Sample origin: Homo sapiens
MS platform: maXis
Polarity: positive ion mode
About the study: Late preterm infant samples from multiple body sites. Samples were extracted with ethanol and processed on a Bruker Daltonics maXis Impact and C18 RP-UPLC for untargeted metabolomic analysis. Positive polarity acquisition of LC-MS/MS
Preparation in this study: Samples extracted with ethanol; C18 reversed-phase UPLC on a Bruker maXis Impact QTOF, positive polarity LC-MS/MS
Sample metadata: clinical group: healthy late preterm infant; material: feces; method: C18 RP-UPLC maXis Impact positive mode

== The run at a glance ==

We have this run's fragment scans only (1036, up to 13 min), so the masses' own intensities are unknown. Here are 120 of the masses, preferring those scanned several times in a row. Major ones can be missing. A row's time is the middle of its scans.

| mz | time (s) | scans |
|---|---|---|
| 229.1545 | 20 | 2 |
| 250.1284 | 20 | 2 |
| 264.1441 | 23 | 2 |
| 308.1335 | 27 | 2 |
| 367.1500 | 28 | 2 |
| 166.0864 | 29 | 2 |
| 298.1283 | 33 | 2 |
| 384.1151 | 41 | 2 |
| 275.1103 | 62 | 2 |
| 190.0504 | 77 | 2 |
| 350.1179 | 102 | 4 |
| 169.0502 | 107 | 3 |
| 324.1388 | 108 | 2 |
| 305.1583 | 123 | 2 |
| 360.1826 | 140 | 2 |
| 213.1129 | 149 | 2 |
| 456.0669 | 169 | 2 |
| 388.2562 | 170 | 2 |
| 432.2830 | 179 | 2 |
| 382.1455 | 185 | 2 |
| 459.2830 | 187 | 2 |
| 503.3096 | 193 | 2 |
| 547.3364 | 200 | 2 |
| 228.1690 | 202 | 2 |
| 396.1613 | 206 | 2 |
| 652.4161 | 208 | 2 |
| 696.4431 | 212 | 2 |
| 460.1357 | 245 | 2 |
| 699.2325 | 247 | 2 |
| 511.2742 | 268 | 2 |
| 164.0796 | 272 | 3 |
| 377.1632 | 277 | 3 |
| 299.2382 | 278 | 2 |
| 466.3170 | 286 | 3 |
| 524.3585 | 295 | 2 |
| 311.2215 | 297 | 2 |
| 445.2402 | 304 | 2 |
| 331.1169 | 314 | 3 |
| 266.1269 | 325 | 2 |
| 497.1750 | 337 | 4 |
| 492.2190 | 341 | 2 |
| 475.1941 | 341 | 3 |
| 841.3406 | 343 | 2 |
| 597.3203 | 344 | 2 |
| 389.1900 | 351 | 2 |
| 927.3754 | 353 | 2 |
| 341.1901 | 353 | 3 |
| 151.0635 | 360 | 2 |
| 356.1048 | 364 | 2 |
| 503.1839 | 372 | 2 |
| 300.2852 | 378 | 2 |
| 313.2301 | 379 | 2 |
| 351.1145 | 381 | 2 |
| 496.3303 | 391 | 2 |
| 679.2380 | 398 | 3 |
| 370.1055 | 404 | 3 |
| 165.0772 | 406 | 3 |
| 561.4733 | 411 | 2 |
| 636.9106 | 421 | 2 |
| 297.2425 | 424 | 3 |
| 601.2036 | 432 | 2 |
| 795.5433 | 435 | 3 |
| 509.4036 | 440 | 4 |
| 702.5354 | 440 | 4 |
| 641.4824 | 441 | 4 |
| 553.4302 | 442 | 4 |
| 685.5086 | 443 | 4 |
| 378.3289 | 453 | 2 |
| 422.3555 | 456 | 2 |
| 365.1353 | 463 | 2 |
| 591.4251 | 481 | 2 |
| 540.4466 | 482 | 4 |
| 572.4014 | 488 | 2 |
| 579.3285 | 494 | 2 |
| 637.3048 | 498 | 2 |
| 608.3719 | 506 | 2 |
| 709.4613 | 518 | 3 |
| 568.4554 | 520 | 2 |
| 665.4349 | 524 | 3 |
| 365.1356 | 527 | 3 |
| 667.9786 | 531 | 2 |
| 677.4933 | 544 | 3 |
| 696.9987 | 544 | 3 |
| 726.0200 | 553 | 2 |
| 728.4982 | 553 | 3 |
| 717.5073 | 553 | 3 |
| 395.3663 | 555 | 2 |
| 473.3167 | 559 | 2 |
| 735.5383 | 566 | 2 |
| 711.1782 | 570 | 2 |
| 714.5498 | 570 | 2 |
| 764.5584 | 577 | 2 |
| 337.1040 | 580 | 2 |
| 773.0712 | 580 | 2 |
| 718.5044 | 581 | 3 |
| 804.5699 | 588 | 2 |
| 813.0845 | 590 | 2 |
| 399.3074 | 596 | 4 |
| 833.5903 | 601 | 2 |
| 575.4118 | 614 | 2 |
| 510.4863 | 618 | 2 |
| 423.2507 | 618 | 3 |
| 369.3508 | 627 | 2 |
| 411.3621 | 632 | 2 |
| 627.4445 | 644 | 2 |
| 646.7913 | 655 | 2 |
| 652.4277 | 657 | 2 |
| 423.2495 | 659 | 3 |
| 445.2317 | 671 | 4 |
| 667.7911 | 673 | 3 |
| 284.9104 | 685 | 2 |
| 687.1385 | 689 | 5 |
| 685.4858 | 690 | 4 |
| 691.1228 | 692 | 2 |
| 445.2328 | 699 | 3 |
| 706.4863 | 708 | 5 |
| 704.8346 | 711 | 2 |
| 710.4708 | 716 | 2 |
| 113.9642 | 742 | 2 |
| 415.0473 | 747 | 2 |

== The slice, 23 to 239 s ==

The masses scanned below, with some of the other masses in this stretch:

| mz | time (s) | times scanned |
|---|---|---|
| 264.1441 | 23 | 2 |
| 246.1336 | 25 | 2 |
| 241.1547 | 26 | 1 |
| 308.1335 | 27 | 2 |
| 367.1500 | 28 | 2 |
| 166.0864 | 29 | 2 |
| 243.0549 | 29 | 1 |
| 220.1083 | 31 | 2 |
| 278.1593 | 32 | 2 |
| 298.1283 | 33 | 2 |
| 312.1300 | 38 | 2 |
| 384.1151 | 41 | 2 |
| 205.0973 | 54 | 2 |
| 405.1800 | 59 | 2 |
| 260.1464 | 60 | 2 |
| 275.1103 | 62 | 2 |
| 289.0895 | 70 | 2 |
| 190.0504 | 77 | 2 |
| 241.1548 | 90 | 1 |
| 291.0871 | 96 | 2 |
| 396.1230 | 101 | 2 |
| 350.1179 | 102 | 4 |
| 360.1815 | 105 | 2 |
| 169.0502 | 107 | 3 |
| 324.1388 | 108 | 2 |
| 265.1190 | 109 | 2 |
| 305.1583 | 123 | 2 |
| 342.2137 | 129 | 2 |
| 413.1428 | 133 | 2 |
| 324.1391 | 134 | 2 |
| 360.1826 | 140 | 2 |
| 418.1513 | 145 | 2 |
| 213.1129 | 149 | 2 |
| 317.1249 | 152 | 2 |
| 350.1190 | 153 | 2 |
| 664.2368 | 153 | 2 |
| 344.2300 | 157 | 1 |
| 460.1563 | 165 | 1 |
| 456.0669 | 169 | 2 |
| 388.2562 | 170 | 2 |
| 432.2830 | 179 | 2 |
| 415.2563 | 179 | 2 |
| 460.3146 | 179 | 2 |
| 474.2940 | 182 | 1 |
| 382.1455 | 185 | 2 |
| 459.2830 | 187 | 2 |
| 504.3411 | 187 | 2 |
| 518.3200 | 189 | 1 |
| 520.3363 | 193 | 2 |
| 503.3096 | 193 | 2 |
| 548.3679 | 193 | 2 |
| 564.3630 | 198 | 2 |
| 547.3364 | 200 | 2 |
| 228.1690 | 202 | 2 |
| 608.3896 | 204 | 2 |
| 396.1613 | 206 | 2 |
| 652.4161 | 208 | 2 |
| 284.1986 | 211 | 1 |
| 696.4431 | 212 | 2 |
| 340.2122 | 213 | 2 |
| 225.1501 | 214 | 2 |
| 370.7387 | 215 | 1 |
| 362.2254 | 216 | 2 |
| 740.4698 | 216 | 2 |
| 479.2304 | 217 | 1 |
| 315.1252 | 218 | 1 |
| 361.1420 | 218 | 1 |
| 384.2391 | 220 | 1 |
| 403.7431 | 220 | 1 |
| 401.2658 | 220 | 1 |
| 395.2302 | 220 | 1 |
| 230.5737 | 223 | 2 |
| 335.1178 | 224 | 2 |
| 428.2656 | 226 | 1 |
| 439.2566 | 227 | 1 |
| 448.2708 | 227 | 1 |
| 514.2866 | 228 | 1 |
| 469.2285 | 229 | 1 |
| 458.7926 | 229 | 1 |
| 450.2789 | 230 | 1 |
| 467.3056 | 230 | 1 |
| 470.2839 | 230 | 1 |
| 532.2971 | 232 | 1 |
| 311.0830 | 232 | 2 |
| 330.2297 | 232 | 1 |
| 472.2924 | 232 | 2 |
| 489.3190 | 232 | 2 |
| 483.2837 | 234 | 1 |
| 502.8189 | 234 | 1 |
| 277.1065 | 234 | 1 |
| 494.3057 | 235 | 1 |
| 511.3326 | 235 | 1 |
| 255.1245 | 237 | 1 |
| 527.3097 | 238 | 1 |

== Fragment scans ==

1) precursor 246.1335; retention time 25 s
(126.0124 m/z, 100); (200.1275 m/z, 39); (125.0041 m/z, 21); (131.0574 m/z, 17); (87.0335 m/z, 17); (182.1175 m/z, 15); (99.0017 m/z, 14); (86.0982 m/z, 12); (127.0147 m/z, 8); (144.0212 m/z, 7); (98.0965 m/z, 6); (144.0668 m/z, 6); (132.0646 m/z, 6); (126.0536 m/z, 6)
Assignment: Ion formula C11H20NO5+; adduct and structure open. A better scan would help confirm this. Some main peaks are unassigned, so the spectrum may be mixed.

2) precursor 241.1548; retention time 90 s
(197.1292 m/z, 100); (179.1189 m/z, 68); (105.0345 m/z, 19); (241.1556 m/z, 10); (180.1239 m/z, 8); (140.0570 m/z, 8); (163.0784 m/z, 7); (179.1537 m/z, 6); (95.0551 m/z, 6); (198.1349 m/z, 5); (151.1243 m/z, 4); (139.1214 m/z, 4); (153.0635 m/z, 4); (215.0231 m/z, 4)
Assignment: Tentative formulas, best first: C12H21N2O3+, score 0.76. The first would be C12H20N2O3 as [M+H]+.

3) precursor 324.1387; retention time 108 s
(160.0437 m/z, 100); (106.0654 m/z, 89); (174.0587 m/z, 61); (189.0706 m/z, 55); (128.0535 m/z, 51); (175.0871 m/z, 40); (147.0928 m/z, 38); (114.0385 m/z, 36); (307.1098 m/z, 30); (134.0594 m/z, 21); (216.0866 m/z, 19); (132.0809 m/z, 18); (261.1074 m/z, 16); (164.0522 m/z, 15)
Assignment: [M+H]+ of C15H21N3O3S, probably CC1(C)SC(CNC(=O)C(N)c2ccccc2)NC1C(=O)O. Confidence 0.77.
Chance of each structure for C15H21N3O3S [M+H]+:
CC1(C)SC(CNC(=O)C(N)c2ccccc2)NC1C(=O)O: 77%
not listed: 23%

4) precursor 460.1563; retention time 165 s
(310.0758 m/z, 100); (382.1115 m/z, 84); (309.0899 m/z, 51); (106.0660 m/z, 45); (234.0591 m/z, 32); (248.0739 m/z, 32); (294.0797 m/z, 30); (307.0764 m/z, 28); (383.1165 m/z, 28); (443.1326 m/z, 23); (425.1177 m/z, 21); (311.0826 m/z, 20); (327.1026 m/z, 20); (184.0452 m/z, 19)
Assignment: Tentative formulas, best first: C18H26N3O11+, score 0.74; C22H26N3O6S+, score 0.11. The first would be C18H25N3O11 as [M+H]+. Losses from the precursor: NH3 to 443.1326, H2O + NH3 to 425.1177, C6H6 to 382.1115. By mass alone: 106.0660 C7H8N+.

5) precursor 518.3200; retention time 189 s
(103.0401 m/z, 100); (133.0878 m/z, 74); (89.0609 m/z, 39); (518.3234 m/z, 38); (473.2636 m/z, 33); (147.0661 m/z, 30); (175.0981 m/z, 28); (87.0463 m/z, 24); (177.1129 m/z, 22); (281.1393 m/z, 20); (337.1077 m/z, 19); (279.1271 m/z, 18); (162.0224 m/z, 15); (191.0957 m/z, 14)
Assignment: C22H48NO12+; most likely C22H44O12 as [M+NH4]+. No structure assigned. Confidence 0.86. Likely class: Carboxylic acids and derivatives. A better scan would help confirm this.
Chance of each structure for C22H44O12 [M+NH4]+:
CCOC(=O)COCCOCCOCCOCCOCCOCCOCCOCCOCCO (in silico): 16%
COC(=O)CCOCCOCCOCCOCCOCCOCCOCCOCCOCCO: 3%
not listed: 81%

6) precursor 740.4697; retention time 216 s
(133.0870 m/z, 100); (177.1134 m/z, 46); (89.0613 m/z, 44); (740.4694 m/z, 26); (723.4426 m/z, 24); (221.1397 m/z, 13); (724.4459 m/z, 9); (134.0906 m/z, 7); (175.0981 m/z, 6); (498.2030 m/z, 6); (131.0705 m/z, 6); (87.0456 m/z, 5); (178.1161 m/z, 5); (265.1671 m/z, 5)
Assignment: [M+NH4]+ of C32H66O17; best candidate, uncertain: HO-PEG16-OH, OCCOCCOCCOCCOCCOCCOCCOCCOCCOCCOCCOCCOCCOCCOCCOCCO. Confidence 0.69. Likely class: Organooxygen compounds.
Chance of each structure for C32H66O17 [M+NH4]+:
HO-PEG16-OH, OCCOCCOCCOCCOCCOCCOCCOCCOCCOCCOCCOCCOCCOCCOCCOCCO: 69%
not listed: 31%

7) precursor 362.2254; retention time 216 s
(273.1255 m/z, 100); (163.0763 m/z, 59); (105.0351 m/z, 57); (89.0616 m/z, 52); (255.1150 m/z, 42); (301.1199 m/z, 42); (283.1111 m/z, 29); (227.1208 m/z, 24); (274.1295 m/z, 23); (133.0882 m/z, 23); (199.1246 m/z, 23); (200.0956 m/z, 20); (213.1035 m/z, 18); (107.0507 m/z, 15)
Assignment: By mass alone: 89.0616 C4H9O2+.

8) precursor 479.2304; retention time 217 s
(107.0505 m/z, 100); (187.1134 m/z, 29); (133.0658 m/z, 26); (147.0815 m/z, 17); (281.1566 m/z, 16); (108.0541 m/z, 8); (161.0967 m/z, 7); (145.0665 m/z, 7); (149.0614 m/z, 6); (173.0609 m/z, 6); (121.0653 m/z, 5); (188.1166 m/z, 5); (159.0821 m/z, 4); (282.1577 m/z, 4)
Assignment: [M+H]+ of C25H34O9; a weak lead is OCC1OC(OC(CCc2ccc(O)cc2)CC(O)CCc2ccc(O)cc2)C(O)C(O)C1O or something close to it. Confidence 0.58.

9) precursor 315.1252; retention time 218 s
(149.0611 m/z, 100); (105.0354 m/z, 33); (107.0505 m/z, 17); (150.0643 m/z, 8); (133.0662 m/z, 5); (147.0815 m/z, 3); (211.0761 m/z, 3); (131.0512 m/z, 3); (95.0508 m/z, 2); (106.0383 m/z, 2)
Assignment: Likely Diethylene glycol dibenzoate, O=C(OCCOCCOC(=O)c1ccccc1)c1ccccc1 or a close isomer (C18H18O5, [M+H]+). Confidence 0.88.
Chance of each structure for C18H18O5 [M+H]+:
Diethylene glycol dibenzoate, O=C(OCCOCCOC(=O)c1ccccc1)c1ccccc1: 48%
not listed: 52%

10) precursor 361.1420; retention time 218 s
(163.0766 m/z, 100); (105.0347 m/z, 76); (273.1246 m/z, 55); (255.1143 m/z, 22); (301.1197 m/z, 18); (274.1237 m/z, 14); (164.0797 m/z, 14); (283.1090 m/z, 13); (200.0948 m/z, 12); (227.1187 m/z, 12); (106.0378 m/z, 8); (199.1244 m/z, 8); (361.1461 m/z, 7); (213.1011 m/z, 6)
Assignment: C18H21N2O6+; most likely C18H20N2O6 as [M+H]+. No structure assigned. A better scan would help confirm this. Confidence 0.85.
Chance of each structure for C18H20N2O6 [M+H]+:
CC1=C(CCC(=O)O)C(=Cc2[nH]c(C=O)c(C)c2CCC(=O)O)NC1=O (in silico): 7%
Cc1c(-c2[nH]c(C=O)c(CCC(=O)O)c2C)[nH]c(C=O)c1CCC(=O)O (in silico): 3%
Cc1c(C=O)[nH]c(-c2[nH]c(C=O)c(C)c2CCC(=O)O)c1CCC(=O)O (in silico): 3%
not listed: 87%

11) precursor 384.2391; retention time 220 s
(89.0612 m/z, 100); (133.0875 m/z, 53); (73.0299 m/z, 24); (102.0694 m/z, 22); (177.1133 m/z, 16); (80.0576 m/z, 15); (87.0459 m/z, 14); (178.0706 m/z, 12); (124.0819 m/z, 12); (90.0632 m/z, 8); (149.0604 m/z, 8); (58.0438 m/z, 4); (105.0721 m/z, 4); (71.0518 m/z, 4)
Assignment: Tentative formulas, best first: C20H34NO6+, score 0.59. By mass alone: 89.0612 C4H9O2+, 87.0459 C4H7O2+, 73.0299 C3H5O2+.

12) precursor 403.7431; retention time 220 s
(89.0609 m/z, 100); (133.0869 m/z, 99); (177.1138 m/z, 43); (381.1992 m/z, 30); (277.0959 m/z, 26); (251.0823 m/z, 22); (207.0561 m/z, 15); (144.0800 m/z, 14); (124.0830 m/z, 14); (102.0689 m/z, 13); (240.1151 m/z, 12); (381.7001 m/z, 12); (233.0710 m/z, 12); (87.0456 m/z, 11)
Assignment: By mass alone: 89.0609 C4H9O2+, 87.0456 C4H7O2+.

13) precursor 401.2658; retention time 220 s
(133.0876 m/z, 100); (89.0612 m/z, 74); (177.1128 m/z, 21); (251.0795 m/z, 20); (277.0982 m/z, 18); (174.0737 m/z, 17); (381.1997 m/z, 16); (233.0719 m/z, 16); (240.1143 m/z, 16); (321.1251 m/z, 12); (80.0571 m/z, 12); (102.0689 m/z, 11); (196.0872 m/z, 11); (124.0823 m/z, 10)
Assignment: Ion formula probably C25H37O4+. A better scan would help confirm this. Confidence 0.83.

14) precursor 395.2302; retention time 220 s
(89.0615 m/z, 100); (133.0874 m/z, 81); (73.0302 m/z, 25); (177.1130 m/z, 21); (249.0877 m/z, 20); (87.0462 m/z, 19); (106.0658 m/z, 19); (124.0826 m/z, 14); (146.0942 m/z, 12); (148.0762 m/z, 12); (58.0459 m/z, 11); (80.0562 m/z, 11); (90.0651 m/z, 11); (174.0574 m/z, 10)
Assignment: By mass alone: 106.0658 C7H8N+, 89.0615 C4H9O2+, 73.0302 C3H5O2+.

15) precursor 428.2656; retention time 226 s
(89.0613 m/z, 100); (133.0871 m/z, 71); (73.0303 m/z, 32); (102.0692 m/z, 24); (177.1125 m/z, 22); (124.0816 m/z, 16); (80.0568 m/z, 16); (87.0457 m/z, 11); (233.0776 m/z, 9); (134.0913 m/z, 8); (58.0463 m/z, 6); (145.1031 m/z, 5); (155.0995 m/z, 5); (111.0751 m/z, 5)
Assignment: Ion formula probably C22H38NO7+. This spectrum alone may not be enough to confirm it. Confidence 0.61.

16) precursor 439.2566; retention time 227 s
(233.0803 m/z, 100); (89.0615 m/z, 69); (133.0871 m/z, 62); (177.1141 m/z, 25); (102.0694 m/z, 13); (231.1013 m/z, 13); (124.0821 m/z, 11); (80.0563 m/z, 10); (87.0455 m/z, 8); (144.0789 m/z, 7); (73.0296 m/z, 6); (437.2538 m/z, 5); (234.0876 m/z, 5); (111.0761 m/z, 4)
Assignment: By mass alone: 89.0615 C4H9O2+, 87.0455 C4H7O2+, 73.0296 C3H5O2+.

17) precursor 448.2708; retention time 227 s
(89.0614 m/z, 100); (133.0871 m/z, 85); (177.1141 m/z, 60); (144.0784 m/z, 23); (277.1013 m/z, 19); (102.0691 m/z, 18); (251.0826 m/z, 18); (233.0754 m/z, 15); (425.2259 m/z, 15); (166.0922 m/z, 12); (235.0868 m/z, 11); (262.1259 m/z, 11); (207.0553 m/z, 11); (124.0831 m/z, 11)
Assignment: By mass alone: 89.0614 C4H9O2+.

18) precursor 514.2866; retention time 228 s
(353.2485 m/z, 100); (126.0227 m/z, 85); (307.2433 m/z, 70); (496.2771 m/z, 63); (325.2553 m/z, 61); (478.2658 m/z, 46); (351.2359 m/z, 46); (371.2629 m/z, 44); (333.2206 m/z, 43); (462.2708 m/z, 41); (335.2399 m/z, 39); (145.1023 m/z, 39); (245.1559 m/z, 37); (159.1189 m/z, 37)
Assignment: [M+H]+ of C26H43NO7S; a weak lead is CC(CCC(=O)NCCS(=O)(=O)O)C1CCC2C3C(O)CC4CC(O)CCC4(C)C3CC(=O)C12C or something close to it. Confidence 0.64. Likely class: Steroids and steroid derivatives.
Chance of each structure for C26H43NO7S [M+H]+:
CC(CCC(=O)NCCS(=O)(=O)O)C1CCC2C3C(O)CC4CC(O)CCC4(C)C3CC(=O)C12C: 40%
not listed: 60%

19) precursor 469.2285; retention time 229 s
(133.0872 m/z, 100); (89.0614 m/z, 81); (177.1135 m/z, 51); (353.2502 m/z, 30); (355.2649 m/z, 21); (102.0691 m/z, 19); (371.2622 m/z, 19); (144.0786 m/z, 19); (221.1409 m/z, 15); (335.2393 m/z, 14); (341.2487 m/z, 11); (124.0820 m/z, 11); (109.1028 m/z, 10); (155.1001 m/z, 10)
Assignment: By mass alone: 109.1028 C8H13+, 89.0614 C4H9O2+.

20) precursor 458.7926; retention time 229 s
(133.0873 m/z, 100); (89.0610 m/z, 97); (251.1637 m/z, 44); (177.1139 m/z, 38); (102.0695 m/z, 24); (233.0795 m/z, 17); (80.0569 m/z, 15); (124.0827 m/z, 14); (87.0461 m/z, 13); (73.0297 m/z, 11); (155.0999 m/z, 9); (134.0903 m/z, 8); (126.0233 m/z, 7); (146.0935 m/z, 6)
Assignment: By mass alone: 89.0610 C4H9O2+, 87.0461 C4H7O2+, 73.0297 C3H5O2+.

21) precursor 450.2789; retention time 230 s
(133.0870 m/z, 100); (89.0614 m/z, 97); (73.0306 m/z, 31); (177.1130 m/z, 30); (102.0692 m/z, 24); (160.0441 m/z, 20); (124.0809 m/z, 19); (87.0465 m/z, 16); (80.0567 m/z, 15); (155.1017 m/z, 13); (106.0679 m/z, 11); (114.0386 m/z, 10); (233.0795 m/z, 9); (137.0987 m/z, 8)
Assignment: By mass alone: 89.0614 C4H9O2+.

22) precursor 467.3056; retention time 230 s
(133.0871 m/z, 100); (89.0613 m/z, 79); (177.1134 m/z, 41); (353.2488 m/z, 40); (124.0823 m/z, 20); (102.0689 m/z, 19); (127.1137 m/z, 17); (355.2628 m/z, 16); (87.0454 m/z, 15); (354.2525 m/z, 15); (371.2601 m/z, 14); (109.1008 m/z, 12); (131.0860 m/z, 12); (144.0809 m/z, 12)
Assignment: By mass alone: 127.1137 C8H15O+, 89.0613 C4H9O2+, 87.0454 C4H7O2+.

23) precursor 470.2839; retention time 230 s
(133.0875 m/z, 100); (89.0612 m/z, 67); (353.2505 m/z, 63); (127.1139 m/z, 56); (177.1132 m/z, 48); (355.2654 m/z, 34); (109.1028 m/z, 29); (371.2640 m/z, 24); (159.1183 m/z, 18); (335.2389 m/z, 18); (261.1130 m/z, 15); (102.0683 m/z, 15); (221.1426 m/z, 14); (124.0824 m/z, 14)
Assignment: By mass alone: 127.1139 C8H15O+, 109.1028 C8H13+, 89.0612 C4H9O2+.

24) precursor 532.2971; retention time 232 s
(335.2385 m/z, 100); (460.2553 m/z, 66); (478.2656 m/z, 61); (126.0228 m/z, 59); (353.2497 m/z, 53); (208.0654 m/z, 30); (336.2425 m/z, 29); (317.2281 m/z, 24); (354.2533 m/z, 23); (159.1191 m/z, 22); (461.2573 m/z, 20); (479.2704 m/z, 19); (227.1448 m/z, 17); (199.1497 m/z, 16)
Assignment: Ion formula probably C26H46NO8S+. Confidence 0.59.

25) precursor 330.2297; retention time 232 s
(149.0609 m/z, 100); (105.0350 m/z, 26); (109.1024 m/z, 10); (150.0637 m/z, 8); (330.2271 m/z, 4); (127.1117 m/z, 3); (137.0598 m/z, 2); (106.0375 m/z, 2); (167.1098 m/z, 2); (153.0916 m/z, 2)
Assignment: Ion formula probably C17H32NO5+. Confidence 0.60.

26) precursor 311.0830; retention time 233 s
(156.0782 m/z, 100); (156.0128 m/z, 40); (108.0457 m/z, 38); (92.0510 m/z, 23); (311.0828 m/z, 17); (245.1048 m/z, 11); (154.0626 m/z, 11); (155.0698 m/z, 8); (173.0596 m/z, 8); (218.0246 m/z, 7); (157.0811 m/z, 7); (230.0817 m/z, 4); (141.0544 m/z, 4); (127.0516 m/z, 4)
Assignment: [M+H]+ of C12H14N4O4S, probably Sulfadimethoxine, COc1cc(NS(=O)(=O)c2ccc(N)cc2)nc(OC)n1. Confidence 0.79. Likely class: Benzene and substituted derivatives.
Chance of each structure for C12H14N4O4S [M+H]+:
Sulfadimethoxine, COc1cc(NS(=O)(=O)c2ccc(N)cc2)nc(OC)n1: 79%
sulphamoprine, COc1cc(OC)nc(NS(=O)(=O)c2ccc(N)cc2)n1: 9%
Sulfadoxine, COc1ncnc(NS(=O)(=O)c2ccc(N)cc2)c1OC: 5%
not listed: 7%

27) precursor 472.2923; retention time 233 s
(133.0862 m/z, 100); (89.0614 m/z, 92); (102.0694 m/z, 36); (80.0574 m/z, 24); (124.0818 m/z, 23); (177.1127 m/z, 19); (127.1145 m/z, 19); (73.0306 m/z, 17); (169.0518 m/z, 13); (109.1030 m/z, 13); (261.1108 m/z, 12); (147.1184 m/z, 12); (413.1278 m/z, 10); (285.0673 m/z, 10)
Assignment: Ion formula probably C24H42NO8+. A better scan would help confirm this. Confidence 0.76.

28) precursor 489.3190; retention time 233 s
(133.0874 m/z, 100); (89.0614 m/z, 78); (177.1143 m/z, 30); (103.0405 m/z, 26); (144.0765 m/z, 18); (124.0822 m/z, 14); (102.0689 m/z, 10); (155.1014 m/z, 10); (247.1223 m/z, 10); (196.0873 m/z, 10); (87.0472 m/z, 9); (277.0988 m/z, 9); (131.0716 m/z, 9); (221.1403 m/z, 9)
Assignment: By mass alone: 89.0614 C4H9O2+.

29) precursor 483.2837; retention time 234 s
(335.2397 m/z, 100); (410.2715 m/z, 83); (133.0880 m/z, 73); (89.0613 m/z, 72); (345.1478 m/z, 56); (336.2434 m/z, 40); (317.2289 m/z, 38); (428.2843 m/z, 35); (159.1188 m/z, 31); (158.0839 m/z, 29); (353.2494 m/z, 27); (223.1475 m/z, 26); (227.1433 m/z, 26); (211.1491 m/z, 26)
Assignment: By mass alone: 89.0613 C4H9O2+.

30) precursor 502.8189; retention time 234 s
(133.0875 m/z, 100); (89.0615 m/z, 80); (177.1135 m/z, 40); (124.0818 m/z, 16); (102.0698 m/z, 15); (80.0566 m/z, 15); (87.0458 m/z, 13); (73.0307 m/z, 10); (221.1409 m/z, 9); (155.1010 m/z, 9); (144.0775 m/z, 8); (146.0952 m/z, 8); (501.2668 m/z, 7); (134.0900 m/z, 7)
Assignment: By mass alone: 89.0615 C4H9O2+, 87.0458 C4H7O2+.

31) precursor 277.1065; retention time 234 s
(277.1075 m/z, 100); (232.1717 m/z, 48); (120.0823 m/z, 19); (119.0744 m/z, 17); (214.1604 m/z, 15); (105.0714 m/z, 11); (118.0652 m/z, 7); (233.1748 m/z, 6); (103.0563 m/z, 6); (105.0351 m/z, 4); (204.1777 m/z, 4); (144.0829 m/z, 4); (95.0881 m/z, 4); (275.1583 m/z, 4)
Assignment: Unknown.

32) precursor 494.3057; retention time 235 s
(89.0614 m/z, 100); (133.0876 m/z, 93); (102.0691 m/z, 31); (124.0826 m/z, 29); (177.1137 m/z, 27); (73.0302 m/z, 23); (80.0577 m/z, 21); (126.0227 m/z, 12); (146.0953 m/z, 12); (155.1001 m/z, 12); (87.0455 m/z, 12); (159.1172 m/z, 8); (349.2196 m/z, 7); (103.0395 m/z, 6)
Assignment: By mass alone: 89.0614 C4H9O2+, 87.0455 C4H7O2+, 73.0302 C3H5O2+.

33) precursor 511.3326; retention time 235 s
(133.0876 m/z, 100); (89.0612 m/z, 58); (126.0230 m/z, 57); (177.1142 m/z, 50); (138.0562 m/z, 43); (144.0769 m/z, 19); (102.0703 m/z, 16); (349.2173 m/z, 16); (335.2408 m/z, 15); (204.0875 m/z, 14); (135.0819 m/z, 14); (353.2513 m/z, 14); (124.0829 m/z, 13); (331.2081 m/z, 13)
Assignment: Ion formula probably C34H43N2O2+. This ion alone may not settle the call. Confidence 0.51.

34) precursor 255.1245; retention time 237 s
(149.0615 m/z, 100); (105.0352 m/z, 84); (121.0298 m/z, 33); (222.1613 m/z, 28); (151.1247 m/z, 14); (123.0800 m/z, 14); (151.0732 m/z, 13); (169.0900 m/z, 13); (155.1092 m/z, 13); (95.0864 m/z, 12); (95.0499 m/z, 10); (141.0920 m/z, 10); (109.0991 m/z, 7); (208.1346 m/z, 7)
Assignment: [M+H]+ of C13H18O5, probably 2-[2-(2-hydroxyethoxy)ethoxy]ethyl benzoate, O=C(OCCOCCOCCO)c1ccccc1. Confidence 0.73.
Chance of each structure for C13H18O5 [M+H]+:
2-[2-(2-hydroxyethoxy)ethoxy]ethyl benzoate, O=C(OCCOCCOCCO)c1ccccc1: 73%
not listed: 27%

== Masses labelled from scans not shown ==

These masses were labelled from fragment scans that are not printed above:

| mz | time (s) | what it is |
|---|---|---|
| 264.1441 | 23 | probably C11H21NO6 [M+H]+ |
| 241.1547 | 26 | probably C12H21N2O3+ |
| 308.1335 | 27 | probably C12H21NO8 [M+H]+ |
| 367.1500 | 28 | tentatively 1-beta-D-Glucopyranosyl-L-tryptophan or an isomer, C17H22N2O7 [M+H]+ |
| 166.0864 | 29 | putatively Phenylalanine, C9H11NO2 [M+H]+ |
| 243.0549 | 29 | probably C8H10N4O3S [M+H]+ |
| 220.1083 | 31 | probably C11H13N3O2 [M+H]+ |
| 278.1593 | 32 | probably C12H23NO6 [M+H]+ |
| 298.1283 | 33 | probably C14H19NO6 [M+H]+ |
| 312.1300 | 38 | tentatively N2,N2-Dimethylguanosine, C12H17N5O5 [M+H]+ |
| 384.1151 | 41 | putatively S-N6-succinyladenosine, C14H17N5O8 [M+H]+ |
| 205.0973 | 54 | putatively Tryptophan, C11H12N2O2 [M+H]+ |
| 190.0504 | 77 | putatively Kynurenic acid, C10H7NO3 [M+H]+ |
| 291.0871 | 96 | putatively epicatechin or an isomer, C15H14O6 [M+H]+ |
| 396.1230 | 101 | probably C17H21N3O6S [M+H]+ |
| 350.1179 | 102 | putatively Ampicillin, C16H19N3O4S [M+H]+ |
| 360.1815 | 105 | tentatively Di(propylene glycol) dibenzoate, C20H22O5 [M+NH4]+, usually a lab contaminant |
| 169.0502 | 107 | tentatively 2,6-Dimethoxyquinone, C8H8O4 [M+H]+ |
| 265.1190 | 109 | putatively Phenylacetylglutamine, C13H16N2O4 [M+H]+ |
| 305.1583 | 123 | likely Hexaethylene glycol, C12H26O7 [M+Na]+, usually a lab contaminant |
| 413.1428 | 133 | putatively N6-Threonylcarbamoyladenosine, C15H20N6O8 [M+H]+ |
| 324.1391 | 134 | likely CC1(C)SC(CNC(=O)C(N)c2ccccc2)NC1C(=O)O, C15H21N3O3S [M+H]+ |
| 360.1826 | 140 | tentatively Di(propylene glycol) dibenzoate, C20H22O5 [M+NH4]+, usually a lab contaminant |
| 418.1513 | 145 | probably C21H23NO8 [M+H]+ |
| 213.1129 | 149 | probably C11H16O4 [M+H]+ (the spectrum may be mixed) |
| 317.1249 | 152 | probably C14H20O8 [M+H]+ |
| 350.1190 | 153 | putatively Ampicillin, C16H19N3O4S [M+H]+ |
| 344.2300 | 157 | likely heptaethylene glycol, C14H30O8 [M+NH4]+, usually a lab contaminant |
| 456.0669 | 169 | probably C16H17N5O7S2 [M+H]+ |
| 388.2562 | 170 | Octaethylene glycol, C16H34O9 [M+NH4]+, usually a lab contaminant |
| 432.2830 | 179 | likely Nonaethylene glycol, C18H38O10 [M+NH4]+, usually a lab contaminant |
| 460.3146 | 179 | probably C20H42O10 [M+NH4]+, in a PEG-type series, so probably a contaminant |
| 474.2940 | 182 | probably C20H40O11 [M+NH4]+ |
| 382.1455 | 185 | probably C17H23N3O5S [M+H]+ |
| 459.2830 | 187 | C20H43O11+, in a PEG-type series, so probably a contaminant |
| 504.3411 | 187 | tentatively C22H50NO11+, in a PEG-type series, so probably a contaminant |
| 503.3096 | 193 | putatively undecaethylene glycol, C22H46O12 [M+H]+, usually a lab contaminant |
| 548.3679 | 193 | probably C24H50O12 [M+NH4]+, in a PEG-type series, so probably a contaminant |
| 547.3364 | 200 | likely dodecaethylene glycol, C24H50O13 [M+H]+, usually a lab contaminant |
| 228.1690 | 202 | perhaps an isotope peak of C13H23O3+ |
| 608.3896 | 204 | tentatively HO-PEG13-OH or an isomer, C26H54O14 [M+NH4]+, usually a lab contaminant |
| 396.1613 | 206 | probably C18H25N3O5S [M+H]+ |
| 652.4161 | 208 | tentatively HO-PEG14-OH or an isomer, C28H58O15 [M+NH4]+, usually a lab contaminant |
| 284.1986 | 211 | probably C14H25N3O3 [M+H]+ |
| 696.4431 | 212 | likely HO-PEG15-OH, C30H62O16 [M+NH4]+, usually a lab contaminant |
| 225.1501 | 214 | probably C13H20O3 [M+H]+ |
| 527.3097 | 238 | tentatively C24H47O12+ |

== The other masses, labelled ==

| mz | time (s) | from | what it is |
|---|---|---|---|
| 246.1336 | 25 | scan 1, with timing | probably [M+H-H2O]+ of the molecule that gives 264.1441 (C11H21NO6) |
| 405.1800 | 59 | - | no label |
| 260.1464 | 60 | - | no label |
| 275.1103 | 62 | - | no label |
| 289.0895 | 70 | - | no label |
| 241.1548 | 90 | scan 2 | no label |
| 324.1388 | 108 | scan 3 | likely CC1(C)SC(CNC(=O)C(N)c2ccccc2)NC1C(=O)O, C15H21N3O3S [M+H]+ |
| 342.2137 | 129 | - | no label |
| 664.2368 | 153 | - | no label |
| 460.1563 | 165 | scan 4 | no label |
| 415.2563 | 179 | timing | probably [M+H]+ of the molecule that gives 432.2830 (likely Nonaethylene glycol), usually a lab contaminant |
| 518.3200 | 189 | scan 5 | probably C22H44O12 [M+NH4]+ |
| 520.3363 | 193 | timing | probably [M+NH4]+ of the molecule that gives 503.3096 (putatively undecaethylene glycol), usually a lab contaminant |
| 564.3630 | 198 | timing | probably [M+NH4]+ of the molecule that gives 547.3364 (likely dodecaethylene glycol), usually a lab contaminant |
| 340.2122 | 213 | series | likely a PEG-type polymer or detergent, one of a series with steps of C2H4O |
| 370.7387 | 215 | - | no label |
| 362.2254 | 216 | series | likely a PEG-type polymer or detergent, one of a series with steps of C2H4O |
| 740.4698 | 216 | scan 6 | tentatively HO-PEG16-OH, C32H66O17 [M+NH4]+, usually a lab contaminant |
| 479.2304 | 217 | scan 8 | tentatively OCC1OC(OC(CCc2ccc(O)cc2)CC(O)CCc2ccc(O)cc2)C(O)C(O)C1O or an isomer, C25H34O9 [M+H]+ |
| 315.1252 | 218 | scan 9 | likely Diethylene glycol dibenzoate or an isomer, C18H18O5 [M+H]+, usually a lab contaminant |
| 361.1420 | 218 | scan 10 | probably C18H20N2O6 [M+H]+ |
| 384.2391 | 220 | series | likely a PEG-type polymer or detergent, one of a series with steps of C2H4O |
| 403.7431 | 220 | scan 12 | no label |
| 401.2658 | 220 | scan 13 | tentatively C25H37O4+ |
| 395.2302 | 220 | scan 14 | no label |
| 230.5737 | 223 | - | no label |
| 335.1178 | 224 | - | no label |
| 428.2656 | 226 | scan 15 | tentatively C22H38NO7+, in a PEG-type series, so probably a contaminant |
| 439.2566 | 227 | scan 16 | no label |
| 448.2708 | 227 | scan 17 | no label |
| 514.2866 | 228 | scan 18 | tentatively CC(CCC(=O)NCCS(=O)(=O)O)C1CCC2C3C(O)CC4CC(O)CCC4(C)C3CC(=O)C12C or an isomer, C26H43NO7S [M+H]+ |
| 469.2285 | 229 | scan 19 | no label |
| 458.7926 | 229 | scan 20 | no label |
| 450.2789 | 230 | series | likely a PEG-type polymer or detergent, one of a series with steps of C2H4O |
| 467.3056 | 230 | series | likely a PEG-type polymer or detergent, one of a series with steps of C2H4O |
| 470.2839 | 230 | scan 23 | no label |
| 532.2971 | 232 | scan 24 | tentatively C26H46NO8S+ |
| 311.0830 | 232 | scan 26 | likely Sulfadimethoxine, C12H14N4O4S [M+H]+, often an added standard |
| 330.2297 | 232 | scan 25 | tentatively C17H32NO5+ |
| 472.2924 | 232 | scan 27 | tentatively C24H42NO8+, in a PEG-type series, so probably a contaminant |
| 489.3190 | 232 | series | likely a PEG-type polymer or detergent, one of a series with steps of C2H4O |
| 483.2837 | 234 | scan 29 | no label |
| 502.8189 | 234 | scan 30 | no label |
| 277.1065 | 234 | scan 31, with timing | probably [M+Na]+ of the molecule that gives 255.1245 (likely 2-[2-(2-hydroxyethoxy)ethoxy]ethyl benzoate), usually a lab contaminant |
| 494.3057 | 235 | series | likely a PEG-type polymer or detergent, one of a series with steps of C2H4O |
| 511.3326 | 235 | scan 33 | tentatively C34H43N2O2+ |
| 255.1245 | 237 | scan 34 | likely 2-[2-(2-hydroxyethoxy)ethoxy]ethyl benzoate, C13H18O5 [M+H]+, usually a lab contaminant |

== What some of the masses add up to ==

- At 23 s, 2 masses probably come from one molecule, C11H21NO6: 264.1441 [M+H]+ and 246.1336 [M+H-H2O]+.
- At 179 s, 2 masses probably come from one molecule, likely Nonaethylene glycol (C18H38O10), usually a lab contaminant: 432.2830 [M+NH4]+ and 415.2563 [M+H]+.
- At 193 s, 2 masses probably come from one molecule, putatively undecaethylene glycol (C22H46O12), usually a lab contaminant: 503.3096 [M+H]+ and 520.3363 [M+NH4]+.
- At 200 s, 2 masses probably come from one molecule, likely dodecaethylene glycol (C24H50O13), usually a lab contaminant: 547.3364 [M+H]+ and 564.3630 [M+NH4]+.
- At 237 s, 2 masses probably come from one molecule, likely 2-[2-(2-hydroxyethoxy)ethoxy]ethyl benzoate (C13H18O5), usually a lab contaminant: 255.1245 [M+H]+ and 277.1065 [M+Na]+.